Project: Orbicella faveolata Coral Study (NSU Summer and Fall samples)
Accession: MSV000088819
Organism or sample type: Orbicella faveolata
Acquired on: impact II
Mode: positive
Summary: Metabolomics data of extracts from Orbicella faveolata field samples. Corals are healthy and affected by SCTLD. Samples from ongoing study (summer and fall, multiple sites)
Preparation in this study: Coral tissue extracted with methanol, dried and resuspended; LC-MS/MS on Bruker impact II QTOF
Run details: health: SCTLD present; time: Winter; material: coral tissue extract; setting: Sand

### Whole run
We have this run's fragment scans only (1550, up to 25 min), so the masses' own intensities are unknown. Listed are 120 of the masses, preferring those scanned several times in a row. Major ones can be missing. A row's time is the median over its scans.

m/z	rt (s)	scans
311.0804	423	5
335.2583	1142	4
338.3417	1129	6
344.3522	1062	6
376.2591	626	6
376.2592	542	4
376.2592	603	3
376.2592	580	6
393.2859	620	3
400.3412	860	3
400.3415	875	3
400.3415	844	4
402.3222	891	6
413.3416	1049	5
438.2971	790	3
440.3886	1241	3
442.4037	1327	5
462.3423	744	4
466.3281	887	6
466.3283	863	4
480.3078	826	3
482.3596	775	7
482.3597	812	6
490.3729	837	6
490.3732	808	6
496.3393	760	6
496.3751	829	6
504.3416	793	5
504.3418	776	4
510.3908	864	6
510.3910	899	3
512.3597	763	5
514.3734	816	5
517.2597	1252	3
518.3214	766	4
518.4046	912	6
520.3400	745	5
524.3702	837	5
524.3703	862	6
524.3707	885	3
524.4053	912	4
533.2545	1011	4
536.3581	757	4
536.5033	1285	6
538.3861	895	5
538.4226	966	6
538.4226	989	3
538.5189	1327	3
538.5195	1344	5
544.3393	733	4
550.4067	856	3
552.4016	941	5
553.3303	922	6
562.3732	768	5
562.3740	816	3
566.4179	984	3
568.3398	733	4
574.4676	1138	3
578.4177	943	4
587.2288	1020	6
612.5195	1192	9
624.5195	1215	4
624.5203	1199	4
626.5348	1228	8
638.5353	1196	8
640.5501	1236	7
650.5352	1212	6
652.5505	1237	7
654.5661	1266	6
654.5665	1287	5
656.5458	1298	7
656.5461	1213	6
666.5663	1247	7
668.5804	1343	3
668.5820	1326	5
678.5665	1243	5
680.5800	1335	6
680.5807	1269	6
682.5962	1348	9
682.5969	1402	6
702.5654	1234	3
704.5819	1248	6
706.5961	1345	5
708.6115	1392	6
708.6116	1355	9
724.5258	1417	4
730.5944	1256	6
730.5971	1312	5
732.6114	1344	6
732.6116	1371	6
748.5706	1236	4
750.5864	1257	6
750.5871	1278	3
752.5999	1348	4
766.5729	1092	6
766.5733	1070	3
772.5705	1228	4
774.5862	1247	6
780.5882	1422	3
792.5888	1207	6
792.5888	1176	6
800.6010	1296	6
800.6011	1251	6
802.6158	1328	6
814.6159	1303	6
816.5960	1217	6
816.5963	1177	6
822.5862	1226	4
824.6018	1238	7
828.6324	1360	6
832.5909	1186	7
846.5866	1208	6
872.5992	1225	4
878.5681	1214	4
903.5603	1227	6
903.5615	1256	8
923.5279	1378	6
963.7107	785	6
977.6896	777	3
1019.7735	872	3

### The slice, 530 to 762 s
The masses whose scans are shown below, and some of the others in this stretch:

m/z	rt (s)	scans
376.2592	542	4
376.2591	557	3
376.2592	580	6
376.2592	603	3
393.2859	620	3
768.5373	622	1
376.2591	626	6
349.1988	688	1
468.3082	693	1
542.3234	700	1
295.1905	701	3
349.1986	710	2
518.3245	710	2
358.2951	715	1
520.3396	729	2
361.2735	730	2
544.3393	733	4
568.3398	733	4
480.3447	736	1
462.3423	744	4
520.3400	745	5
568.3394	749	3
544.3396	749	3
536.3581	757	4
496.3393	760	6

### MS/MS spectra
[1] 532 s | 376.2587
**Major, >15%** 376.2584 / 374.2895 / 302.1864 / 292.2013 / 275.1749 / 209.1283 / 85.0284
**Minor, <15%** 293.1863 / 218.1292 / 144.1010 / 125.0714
[M+H]+ of C21H33N3O3; best candidate, uncertain: CC(C)(C)C(=O)Nc1cc(NC(=O)C(C)(C)C)cc(NC(=O)C(C)(C)C)c1. A better scan would help confirm this.
Possible structures for C21H33N3O3 [M+H]+ (probability): 0.65 CC(C)(C)C(=O)Nc1cc(NC(=O)C(C)(C)C)cc(NC(=O)C(C)(C)C)c1; 0.35 not listed
Annotated peaks: 85.0284 = C4H5O2+; 125.0714 = C6H9N2O+; 209.1283 = C11H17N2O2+; 218.1292 = C12H16N3O+; 275.1749 = C16H23N2O2+; 292.2013 = C16H26N3O2+; 293.1863 = C16H25N2O3+; 302.1864 = C17H24N3O2+; 376.2584 = C21H34N3O3+ precursor

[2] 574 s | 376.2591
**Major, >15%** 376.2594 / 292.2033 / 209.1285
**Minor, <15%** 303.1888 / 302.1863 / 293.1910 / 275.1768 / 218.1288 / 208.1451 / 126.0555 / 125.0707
Likely CC(C)(C)C(=O)Nc1cc(NC(=O)C(C)(C)C)cc(NC(=O)C(C)(C)C)c1 (C21H33N3O3, [M+H]+).
Possible structures for C21H33N3O3 [M+H]+ (probability): 0.71 CC(C)(C)C(=O)Nc1cc(NC(=O)C(C)(C)C)cc(NC(=O)C(C)(C)C)c1; 0.29 not listed
Annotated peaks: 125.0707 = C6H9N2O+; 126.0555 = C6H8NO2+; 208.1451 = C11H18N3O+; 209.1285 = C11H17N2O2+; 218.1288 = C12H16N3O+; 302.1863 = C17H24N3O2+; 376.2594 = C21H34N3O3+ precursor

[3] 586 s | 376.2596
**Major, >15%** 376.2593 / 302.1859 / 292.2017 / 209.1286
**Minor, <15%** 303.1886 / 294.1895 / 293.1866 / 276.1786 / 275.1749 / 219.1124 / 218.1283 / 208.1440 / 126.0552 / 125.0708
Likely CC(C)(C)C(=O)Nc1cc(NC(=O)C(C)(C)C)cc(NC(=O)C(C)(C)C)c1 (C21H33N3O3, [M+H]+).
Possible structures for C21H33N3O3 [M+H]+ (probability): 0.71 CC(C)(C)C(=O)Nc1cc(NC(=O)C(C)(C)C)cc(NC(=O)C(C)(C)C)c1; 0.29 not listed
Annotated peaks: 125.0708 = C6H9N2O+; 126.0552 = C6H8NO2+; 208.1440 = C11H18N3O+; 209.1286 = C11H17N2O2+; 218.1283 = C12H16N3O+; 219.1124 = C12H15N2O2+; 275.1749 = C16H23N2O2+ from *c1cc(NC(=O)C(C)(C)C)cc(NC(=O)C(C)(C)C)c1; 292.2017 = C16H26N3O2+ from *Nc1cc(NC(=O)C(C)(C)C)cc(NC(=O)C(C)(C)C)c1; 293.1866 = C16H25N2O3+; 302.1859 = C17H24N3O2+; 376.2593 = C21H34N3O3+ precursor

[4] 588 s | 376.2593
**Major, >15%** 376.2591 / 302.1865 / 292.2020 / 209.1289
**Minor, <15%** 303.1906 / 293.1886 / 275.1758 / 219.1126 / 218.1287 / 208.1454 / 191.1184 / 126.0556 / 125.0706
Likely CC(C)(C)C(=O)Nc1cc(NC(=O)C(C)(C)C)cc(NC(=O)C(C)(C)C)c1 (C21H33N3O3, [M+H]+). Likely class: Benzene and substituted derivatives.
Possible structures for C21H33N3O3 [M+H]+ (probability): 0.71 CC(C)(C)C(=O)Nc1cc(NC(=O)C(C)(C)C)cc(NC(=O)C(C)(C)C)c1; 0.29 not listed
Annotated peaks: 125.0706 = C6H9N2O+; 126.0556 = C6H8NO2+; 191.1184 = C11H15N2O+; 208.1454 = C11H18N3O+; 209.1289 = C11H17N2O2+; 218.1287 = C12H16N3O+; 219.1126 = C12H15N2O2+; 275.1758 = C16H23N2O2+ from *c1cc(NC(=O)C(C)(C)C)cc(NC(=O)C(C)(C)C)c1; 292.2020 = C16H26N3O2+ from *Nc1cc(NC(=O)C(C)(C)C)cc(NC(=O)C(C)(C)C)c1; 293.1886 = C19H23N3+•; 302.1865 = C17H24N3O2+; 376.2591 = C21H34N3O3+ precursor

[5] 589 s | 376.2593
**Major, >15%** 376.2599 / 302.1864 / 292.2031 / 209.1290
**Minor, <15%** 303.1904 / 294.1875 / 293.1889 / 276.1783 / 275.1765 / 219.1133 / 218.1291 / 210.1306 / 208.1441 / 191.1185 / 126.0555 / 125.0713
Likely CC(C)(C)C(=O)Nc1cc(NC(=O)C(C)(C)C)cc(NC(=O)C(C)(C)C)c1 (C21H33N3O3, [M+H]+).
Possible structures for C21H33N3O3 [M+H]+ (probability): 0.71 CC(C)(C)C(=O)Nc1cc(NC(=O)C(C)(C)C)cc(NC(=O)C(C)(C)C)c1; 0.29 not listed
Annotated peaks: 125.0713 = C6H9N2O+; 126.0555 = C6H8NO2+; 191.1185 = C11H15N2O+; 208.1441 = C11H18N3O+; 209.1290 = C11H17N2O2+; 218.1291 = C12H16N3O+; 219.1133 = C12H15N2O2+; 275.1765 = C16H23N2O2+ from *c1cc(NC(=O)C(C)(C)C)cc(NC(=O)C(C)(C)C)c1; 292.2031 = C16H26N3O2+ from *Nc1cc(NC(=O)C(C)(C)C)cc(NC(=O)C(C)(C)C)c1; 293.1889 = C19H23N3+•; 302.1864 = C17H24N3O2+; 376.2599 = C21H34N3O3+ precursor

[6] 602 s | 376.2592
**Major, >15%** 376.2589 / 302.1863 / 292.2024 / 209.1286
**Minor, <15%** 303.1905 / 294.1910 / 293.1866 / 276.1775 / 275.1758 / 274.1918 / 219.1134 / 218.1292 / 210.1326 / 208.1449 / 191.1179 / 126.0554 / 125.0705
Likely CC(C)(C)C(=O)Nc1cc(NC(=O)C(C)(C)C)cc(NC(=O)C(C)(C)C)c1 (C21H33N3O3, [M+H]+).
Possible structures for C21H33N3O3 [M+H]+ (probability): 0.71 CC(C)(C)C(=O)Nc1cc(NC(=O)C(C)(C)C)cc(NC(=O)C(C)(C)C)c1; 0.29 not listed
Annotated peaks: 125.0705 = C6H9N2O+; 126.0554 = C6H8NO2+; 191.1179 = C11H15N2O+; 208.1449 = C11H18N3O+; 209.1286 = C11H17N2O2+; 218.1292 = C12H16N3O+; 219.1134 = C12H15N2O2+; 274.1918 = C16H24N3O+; 275.1758 = C16H23N2O2+ from *c1cc(NC(=O)C(C)(C)C)cc(NC(=O)C(C)(C)C)c1; 292.2024 = C16H26N3O2+ from *Nc1cc(NC(=O)C(C)(C)C)cc(NC(=O)C(C)(C)C)c1; 293.1866 = C16H25N2O3+; 302.1863 = C17H24N3O2+; 376.2589 = C21H34N3O3+ precursor

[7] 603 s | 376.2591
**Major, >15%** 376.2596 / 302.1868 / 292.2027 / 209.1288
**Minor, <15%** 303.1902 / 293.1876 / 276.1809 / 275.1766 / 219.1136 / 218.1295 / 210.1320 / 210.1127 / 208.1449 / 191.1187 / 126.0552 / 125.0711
Likely CC(C)(C)C(=O)Nc1cc(NC(=O)C(C)(C)C)cc(NC(=O)C(C)(C)C)c1 (C21H33N3O3, [M+H]+).
Possible structures for C21H33N3O3 [M+H]+ (probability): 0.71 CC(C)(C)C(=O)Nc1cc(NC(=O)C(C)(C)C)cc(NC(=O)C(C)(C)C)c1; 0.29 not listed
Annotated peaks: 125.0711 = C6H9N2O+; 126.0552 = C6H8NO2+; 191.1187 = C11H15N2O+; 208.1449 = C11H18N3O+; 209.1288 = C11H17N2O2+; 210.1127 = C11H16NO3+; 218.1295 = C12H16N3O+; 219.1136 = C12H15N2O2+; 275.1766 = C16H23N2O2+ from *c1cc(NC(=O)C(C)(C)C)cc(NC(=O)C(C)(C)C)c1; 292.2027 = C16H26N3O2+ from *Nc1cc(NC(=O)C(C)(C)C)cc(NC(=O)C(C)(C)C)c1; 302.1868 = C17H24N3O2+; 376.2596 = C21H34N3O3+ precursor

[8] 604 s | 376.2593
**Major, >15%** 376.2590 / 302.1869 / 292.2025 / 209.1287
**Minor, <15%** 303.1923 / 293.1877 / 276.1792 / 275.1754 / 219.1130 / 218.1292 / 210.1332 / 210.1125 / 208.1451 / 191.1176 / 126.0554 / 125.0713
Likely CC(C)(C)C(=O)Nc1cc(NC(=O)C(C)(C)C)cc(NC(=O)C(C)(C)C)c1 (C21H33N3O3, [M+H]+). Likely class: Benzene and substituted derivatives.
Possible structures for C21H33N3O3 [M+H]+ (probability): 0.71 CC(C)(C)C(=O)Nc1cc(NC(=O)C(C)(C)C)cc(NC(=O)C(C)(C)C)c1; 0.29 not listed
Annotated peaks: 125.0713 = C6H9N2O+; 126.0554 = C6H8NO2+; 191.1176 = C11H15N2O+; 208.1451 = C11H18N3O+; 209.1287 = C11H17N2O2+; 210.1125 = C11H16NO3+; 218.1292 = C12H16N3O+; 219.1130 = C12H15N2O2+; 275.1754 = C16H23N2O2+ from *c1cc(NC(=O)C(C)(C)C)cc(NC(=O)C(C)(C)C)c1; 292.2025 = C16H26N3O2+ from *Nc1cc(NC(=O)C(C)(C)C)cc(NC(=O)C(C)(C)C)c1; 302.1869 = C17H24N3O2+; 376.2590 = C21H34N3O3+ precursor

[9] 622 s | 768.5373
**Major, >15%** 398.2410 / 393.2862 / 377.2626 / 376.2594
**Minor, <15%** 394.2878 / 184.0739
[2M+NH4]+ of C21H33N3O3; best candidate, uncertain: CC(C)(C)C(=O)Nc1cc(NC(=O)C(C)(C)C)cc(NC(=O)C(C)(C)C)c1. This ion alone may not settle the call.
Annotated peaks: 376.2594 = C21H34N3O3+; 393.2862 = C21H37N4O3+; 398.2410 = C18H32N5O5+

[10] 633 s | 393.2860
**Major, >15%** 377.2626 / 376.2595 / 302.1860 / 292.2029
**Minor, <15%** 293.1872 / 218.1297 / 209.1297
Comes out with scan 9, and the two masses fit one molecule, C21H33N3O3, as [2M+NH4]+ there and [M+NH4]+ here. [M+NH4]+ of C21H33N3O3; best candidate, uncertain: CC(C)(C)C(=O)Nc1cc(NC(=O)C(C)(C)C)cc(NC(=O)C(C)(C)C)c1.
Possible structures for C21H33N3O3 [M+NH4]+ (probability): 0.67 CC(C)(C)C(=O)Nc1cc(NC(=O)C(C)(C)C)cc(NC(=O)C(C)(C)C)c1; 0.05 N-[3,5-bis(2-methylbutanoylamino)phenyl]-2-methylbutanamide, CCC(C)C(=O)Nc1cc(NC(=O)C(C)CC)cc(NC(=O)C(C)CC)c1; 0.28 not listed
Annotated peaks: 218.1297 = C12H16N3O+; 292.2029 = C16H26N3O2+; 293.1872 = C16H25N2O3+; 376.2595 = C21H34N3O3+

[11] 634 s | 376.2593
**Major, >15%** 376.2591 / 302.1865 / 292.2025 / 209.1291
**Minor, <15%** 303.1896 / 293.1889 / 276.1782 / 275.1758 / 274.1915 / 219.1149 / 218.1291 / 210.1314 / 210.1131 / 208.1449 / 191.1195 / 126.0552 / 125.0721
Elutes with scan 9, and together they fit one molecule, C21H33N3O3, as [2M+NH4]+ there and [M+H]+ here. Likely CC(C)(C)C(=O)Nc1cc(NC(=O)C(C)(C)C)cc(NC(=O)C(C)(C)C)c1 (C21H33N3O3, [M+H]+).
Possible structures for C21H33N3O3 [M+H]+ (probability): 0.71 CC(C)(C)C(=O)Nc1cc(NC(=O)C(C)(C)C)cc(NC(=O)C(C)(C)C)c1; 0.29 not listed
Annotated peaks: 126.0552 = C6H8NO2+; 208.1449 = C11H18N3O+; 209.1291 = C11H17N2O2+; 210.1131 = C11H16NO3+; 218.1291 = C12H16N3O+; 274.1915 = C16H24N3O+; 275.1758 = C16H23N2O2+ from *c1cc(NC(=O)C(C)(C)C)cc(NC(=O)C(C)(C)C)c1; 292.2025 = C16H26N3O2+ from *Nc1cc(NC(=O)C(C)(C)C)cc(NC(=O)C(C)(C)C)c1; 293.1889 = C19H23N3+•; 302.1865 = C17H24N3O2+; 376.2591 = C21H34N3O3+ precursor

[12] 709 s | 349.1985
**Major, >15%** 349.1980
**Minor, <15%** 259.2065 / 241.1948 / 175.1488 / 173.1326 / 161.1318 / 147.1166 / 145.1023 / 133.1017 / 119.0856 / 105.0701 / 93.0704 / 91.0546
Tentative composition C18H30NaO5+. A better scan would help confirm this.
Annotated peaks: 91.0546 = C7H7+; 93.0704 = C7H9+; 105.0701 = C8H9+; 119.0856 = C9H11+; 133.1017 = C10H13+; 147.1166 = C11H15+; 161.1318 = C12H17+; 173.1326 = C13H17+; 175.1488 = C13H19+; 349.1980 = C18H30NaO5+ precursor

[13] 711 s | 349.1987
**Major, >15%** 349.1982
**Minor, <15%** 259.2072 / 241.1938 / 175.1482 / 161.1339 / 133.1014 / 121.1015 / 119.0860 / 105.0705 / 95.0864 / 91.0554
Tentative composition C18H30NaO5+. A better scan would help confirm this.
Annotated peaks: 95.0864 = C7H11+; 105.0705 = C8H9+; 119.0860 = C9H11+; 121.1015 = C9H13+; 133.1014 = C10H13+; 175.1482 = C13H19+; 349.1982 = C18H30NaO5+ precursor

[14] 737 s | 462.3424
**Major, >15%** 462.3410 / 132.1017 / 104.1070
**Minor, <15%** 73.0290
Tentatively LDGCC 14:0, CCCCCCCCCCCCCC(=O)OCC(O)COC(OCC[N+](C)(C)C)C(=O)[O-] or a related isomer (C24H47NO7, [M+H]+).
Annotated peaks: 73.0290 = C3H5O2+; 104.1070 = C5H14NO+; 132.1017 = C6H14NO2+; 462.3410 = C24H48NO7+ precursor

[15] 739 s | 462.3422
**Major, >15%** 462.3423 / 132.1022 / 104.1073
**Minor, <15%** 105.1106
Tentatively LDGCC 14:0, CCCCCCCCCCCCCC(=O)OCC(O)COC(OCC[N+](C)(C)C)C(=O)[O-] or a related isomer (C24H47NO7, [M+H]+). A better scan would help confirm this.
Annotated peaks: 104.1073 = C5H14NO+; 132.1022 = C6H14NO2+; 462.3423 = C24H48NO7+ precursor

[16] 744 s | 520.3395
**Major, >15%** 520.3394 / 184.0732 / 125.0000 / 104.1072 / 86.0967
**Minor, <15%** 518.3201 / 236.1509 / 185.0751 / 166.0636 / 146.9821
Likely formula C26H50NO7P ([M+H]+, ion C26H51NO7P+). Likely class: Glycerophospholipids.
Annotated peaks: 86.0967 = C5H12N+; 104.1072 = C5H14NO+; 125.0000 = C2H6O4P+; 520.3394 = C26H51NO7P+ precursor

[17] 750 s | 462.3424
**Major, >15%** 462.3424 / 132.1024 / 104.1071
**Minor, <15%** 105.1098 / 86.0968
Tentatively LDGCC 14:0, CCCCCCCCCCCCCC(=O)OCC(O)COC(OCC[N+](C)(C)C)C(=O)[O-] or a related isomer (C24H47NO7, [M+H]+).
Annotated peaks: 86.0968 = C5H12N+; 104.1071 = C5H14NO+; 132.1024 = C6H14NO2+; 462.3424 = C24H48NO7+ precursor

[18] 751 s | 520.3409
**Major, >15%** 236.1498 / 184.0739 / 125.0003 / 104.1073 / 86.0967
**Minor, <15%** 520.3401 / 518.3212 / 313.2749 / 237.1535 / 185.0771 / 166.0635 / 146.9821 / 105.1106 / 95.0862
Likely formula C26H50NO7P ([M+H]+, ion C26H51NO7P+).
Annotated peaks: 86.0967 = C5H12N+; 95.0862 = C7H11+; 104.1073 = C5H14NO+; 125.0003 = C2H6O4P+; 166.0635 = C5H13NO3P+; 313.2749 = C19H37O3+; 520.3401 = C26H51NO7P+ precursor

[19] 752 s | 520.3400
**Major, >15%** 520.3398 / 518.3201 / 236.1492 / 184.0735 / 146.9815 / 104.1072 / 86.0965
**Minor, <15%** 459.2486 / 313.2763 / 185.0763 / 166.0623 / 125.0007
Likely formula C26H50NO7P ([M+H]+, ion C26H51NO7P+).
Annotated peaks: 86.0965 = C5H12N+; 104.1072 = C5H14NO+; 125.0007 = C2H6O4P+; 166.0623 = C5H13NO3P+; 520.3398 = C26H51NO7P+ precursor

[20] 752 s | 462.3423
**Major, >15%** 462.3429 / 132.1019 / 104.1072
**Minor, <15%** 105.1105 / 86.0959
Tentatively LDGCC 14:0, CCCCCCCCCCCCCC(=O)OCC(O)COC(OCC[N+](C)(C)C)C(=O)[O-] or a related isomer (C24H47NO7, [M+H]+).
Annotated peaks: 86.0959 = C5H12N+; 104.1072 = C5H14NO+; 132.1019 = C6H14NO2+; 462.3429 = C24H48NO7+ precursor

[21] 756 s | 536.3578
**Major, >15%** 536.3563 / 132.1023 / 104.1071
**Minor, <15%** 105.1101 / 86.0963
Likely LDGCC 20:5, CCC=CCC=CCC=CCC=CCC=CCCCC(=O)OCC(O)COC(OCC[N+](C)(C)C)C(=O)[O-] or a close isomer (C30H49NO7, [M+H]+). A better scan would help confirm this.
Annotated peaks: 86.0963 = C5H12N+; 104.1071 = C5H14NO+; 132.1023 = C6H14NO2+; 536.3563 = C30H50NO7+ precursor

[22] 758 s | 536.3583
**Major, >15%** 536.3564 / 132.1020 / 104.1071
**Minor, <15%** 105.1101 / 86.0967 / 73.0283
Likely LDGCC 20:5, CCC=CCC=CCC=CCC=CCC=CCCCC(=O)OCC(O)COC(OCC[N+](C)(C)C)C(=O)[O-] or a close isomer (C30H49NO7, [M+H]+). A better scan would help confirm this.
Annotated peaks: 86.0967 = C5H12N+; 104.1071 = C5H14NO+; 132.1020 = C6H14NO2+; 536.3564 = C30H50NO7+ precursor

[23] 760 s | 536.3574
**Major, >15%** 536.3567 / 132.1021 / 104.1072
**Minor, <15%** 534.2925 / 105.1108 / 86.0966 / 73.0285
Likely LDGCC 20:5, CCC=CCC=CCC=CCC=CCC=CCCCC(=O)OCC(O)COC(OCC[N+](C)(C)C)C(=O)[O-] or a close isomer (C30H49NO7, [M+H]+). A better scan would help confirm this.
Annotated peaks: 73.0285 = C3H5O2+; 86.0966 = C5H12N+; 104.1072 = C5H14NO+; 132.1021 = C6H14NO2+; 536.3567 = C30H50NO7+ precursor

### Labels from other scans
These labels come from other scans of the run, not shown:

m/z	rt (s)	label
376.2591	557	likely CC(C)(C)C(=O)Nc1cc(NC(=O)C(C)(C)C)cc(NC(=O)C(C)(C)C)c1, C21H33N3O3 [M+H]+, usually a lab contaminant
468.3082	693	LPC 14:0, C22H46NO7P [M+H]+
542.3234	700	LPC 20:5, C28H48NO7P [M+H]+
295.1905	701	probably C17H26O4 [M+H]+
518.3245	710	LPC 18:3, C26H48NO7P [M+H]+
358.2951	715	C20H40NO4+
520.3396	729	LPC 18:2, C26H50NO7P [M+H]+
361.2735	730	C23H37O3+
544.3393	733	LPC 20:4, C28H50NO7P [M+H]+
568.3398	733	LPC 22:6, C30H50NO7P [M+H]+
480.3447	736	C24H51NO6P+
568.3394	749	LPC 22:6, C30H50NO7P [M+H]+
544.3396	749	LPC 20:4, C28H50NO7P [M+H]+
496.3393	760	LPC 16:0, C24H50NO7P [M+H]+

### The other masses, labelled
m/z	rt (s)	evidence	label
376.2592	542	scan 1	tentatively CC(C)(C)C(=O)Nc1cc(NC(=O)C(C)(C)C)cc(NC(=O)C(C)(C)C)c1, C21H33N3O3 [M+H]+, usually a lab contaminant
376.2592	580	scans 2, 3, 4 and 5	likely CC(C)(C)C(=O)Nc1cc(NC(=O)C(C)(C)C)cc(NC(=O)C(C)(C)C)c1, C21H33N3O3 [M+H]+, usually a lab contaminant
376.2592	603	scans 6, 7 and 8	likely CC(C)(C)C(=O)Nc1cc(NC(=O)C(C)(C)C)cc(NC(=O)C(C)(C)C)c1, C21H33N3O3 [M+H]+, usually a lab contaminant
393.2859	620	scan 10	tentatively CC(C)(C)C(=O)Nc1cc(NC(=O)C(C)(C)C)cc(NC(=O)C(C)(C)C)c1, C21H33N3O3 [M+NH4]+, usually a lab contaminant
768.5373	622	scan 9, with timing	probably [2M+NH4]+ of the molecule that gives 376.2591 (C21H33N3O3), usually a lab contaminant
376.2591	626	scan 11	likely CC(C)(C)C(=O)Nc1cc(NC(=O)C(C)(C)C)cc(NC(=O)C(C)(C)C)c1, C21H33N3O3 [M+H]+, usually a lab contaminant
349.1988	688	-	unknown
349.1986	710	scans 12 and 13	tentatively C18H30NaO5+
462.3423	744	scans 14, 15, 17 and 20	tentatively LDGCC 14:0 or an isomer, C24H47NO7 [M+H]+
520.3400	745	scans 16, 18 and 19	probably C26H50NO7P [M+H]+
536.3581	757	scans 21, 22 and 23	likely LDGCC 20:5 or an isomer, C30H49NO7 [M+H]+

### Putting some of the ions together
- At 626 s, 2 masses probably come from one molecule, likely CC(C)(C)C(=O)Nc1cc(NC(=O)C(C)(C)C)cc(NC(=O)C(C)(C)C)c1 (C21H33N3O3), usually a lab contaminant: 376.2591 [M+H]+ and 768.5373 [2M+NH4]+.